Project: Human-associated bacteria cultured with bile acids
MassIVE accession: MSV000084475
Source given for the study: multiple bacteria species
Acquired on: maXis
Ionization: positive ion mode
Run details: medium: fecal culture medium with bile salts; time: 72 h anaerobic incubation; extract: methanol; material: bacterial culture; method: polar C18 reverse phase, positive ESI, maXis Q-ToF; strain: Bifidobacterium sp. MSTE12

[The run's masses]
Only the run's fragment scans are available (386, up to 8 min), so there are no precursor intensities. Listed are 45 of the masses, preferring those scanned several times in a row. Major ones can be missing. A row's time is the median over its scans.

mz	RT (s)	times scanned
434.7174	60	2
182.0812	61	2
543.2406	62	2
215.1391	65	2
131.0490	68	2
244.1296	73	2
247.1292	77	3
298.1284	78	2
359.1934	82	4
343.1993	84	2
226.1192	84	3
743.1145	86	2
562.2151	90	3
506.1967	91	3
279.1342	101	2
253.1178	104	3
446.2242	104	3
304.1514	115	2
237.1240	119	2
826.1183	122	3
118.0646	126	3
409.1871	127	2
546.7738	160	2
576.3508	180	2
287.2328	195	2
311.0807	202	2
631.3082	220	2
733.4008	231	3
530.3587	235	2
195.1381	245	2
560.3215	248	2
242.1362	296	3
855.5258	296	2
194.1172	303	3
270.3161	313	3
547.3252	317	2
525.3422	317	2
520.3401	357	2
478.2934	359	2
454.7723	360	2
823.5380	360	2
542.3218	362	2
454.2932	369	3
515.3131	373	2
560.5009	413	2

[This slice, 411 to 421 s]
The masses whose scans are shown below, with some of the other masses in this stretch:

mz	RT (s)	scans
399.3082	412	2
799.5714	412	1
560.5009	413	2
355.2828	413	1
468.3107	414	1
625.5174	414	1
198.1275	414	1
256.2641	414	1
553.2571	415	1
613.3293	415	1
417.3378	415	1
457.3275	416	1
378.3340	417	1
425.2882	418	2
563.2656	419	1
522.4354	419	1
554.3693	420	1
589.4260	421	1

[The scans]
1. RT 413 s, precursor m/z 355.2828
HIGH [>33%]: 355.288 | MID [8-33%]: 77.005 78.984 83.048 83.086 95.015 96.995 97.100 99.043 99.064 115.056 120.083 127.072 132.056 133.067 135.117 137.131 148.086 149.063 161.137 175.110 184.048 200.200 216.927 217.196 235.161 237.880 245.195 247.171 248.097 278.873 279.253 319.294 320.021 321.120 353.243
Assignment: Fragments with one fitting formula: 148.086 C8H10N3+, 135.117 C10H15+, 83.086 C6H11+. Formula: undetermined. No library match.

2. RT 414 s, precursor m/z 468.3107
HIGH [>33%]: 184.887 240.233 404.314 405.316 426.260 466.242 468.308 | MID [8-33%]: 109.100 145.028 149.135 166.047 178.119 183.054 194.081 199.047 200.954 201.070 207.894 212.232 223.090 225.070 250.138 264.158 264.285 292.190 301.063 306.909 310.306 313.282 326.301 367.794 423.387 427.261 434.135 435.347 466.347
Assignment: Ion formula probably C29H42NO4+. Much of the strong signal is not assigned to this ion.

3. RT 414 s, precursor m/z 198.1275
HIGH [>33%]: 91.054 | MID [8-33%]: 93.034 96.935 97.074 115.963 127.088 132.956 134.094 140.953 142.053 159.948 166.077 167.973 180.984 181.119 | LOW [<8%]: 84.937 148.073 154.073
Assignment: Ion formula C14H16N+; adduct and structure open. Much of the strong signal is not assigned to this ion.

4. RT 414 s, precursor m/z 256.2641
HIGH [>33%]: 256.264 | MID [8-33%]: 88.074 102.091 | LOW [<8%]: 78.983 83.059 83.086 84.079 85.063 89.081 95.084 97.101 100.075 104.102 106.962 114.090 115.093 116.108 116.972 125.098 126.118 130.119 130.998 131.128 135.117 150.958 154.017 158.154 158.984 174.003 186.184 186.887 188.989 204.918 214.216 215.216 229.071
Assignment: Ion C16H34NO+, likely [M+H]+ of C16H33NO; structure open.
Peak assignments: 256.264 precursor; 214.216 C13H28NO+ (C3H6 lost); 186.184 C11H24NO+ (C5H10 lost); 158.154 C9H20NO+ (C7H14 lost); 135.117 C10H15+; 116.108 C6H14NO+ (C10H20 lost); 114.090 C6H12NO+ (C10H22 lost); 102.091 C5H12NO+ (C11H22 lost); 100.075 C5H10NO+ (C11H24 lost); 97.101 C7H13+ (C9H21NO lost); 83.086 C6H11+ (C10H23NO lost)

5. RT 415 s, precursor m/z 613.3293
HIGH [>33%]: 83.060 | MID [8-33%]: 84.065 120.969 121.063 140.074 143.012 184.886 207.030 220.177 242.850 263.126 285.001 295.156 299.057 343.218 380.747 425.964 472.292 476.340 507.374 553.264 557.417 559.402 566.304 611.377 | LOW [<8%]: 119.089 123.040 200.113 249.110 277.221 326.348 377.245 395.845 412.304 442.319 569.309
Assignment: Ion formula probably C34H37N12+. A better scan would help confirm this. Much of the strong signal is not assigned to this ion.

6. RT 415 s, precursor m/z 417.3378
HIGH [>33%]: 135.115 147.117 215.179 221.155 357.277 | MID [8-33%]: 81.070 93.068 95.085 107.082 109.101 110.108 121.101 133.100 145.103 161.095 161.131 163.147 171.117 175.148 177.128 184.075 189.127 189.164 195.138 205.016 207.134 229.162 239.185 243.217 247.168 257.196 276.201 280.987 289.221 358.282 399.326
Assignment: Ion formula C27H45O3+; adduct and structure open.

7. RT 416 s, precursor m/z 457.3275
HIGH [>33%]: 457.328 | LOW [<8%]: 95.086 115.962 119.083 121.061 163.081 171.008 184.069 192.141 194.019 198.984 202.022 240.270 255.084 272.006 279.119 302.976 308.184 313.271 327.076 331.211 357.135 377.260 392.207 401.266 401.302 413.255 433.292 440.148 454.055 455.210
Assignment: Ion formula probably C27H46NaO4+. Another ion of the same compound would help confirm this.

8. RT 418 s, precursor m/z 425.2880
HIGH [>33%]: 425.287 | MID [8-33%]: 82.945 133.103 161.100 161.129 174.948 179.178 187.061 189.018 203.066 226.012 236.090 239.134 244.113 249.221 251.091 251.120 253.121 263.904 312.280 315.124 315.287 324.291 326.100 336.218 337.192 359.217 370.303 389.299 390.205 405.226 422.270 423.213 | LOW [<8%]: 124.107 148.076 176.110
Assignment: Ion formula probably C22H42NaO6+. A better scan would help confirm this.

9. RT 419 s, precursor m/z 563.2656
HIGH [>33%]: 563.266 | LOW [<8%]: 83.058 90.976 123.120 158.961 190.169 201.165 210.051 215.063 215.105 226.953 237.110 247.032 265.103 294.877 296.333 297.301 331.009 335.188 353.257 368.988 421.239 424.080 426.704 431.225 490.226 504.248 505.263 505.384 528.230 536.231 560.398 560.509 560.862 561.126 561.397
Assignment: Mass differences fit H2O + NH3 to 528.230, C5H8O4 to 431.225. Formula: undetermined. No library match.

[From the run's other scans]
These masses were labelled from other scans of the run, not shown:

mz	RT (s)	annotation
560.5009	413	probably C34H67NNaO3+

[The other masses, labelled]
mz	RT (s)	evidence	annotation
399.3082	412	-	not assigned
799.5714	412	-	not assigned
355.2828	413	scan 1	not assigned
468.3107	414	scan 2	tentatively C29H42NO4+ (the spectrum may be mixed)
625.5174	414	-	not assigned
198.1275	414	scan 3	probably C14H16N+ (the spectrum may be mixed)
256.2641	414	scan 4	probably C16H33NO [M+H]+
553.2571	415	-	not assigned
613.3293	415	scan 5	tentatively C34H37N12+ (the spectrum may be mixed)
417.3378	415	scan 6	probably C27H45O3+
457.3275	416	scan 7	tentatively C27H46NaO4+
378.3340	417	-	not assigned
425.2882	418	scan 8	tentatively C22H42NaO6+
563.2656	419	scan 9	not assigned
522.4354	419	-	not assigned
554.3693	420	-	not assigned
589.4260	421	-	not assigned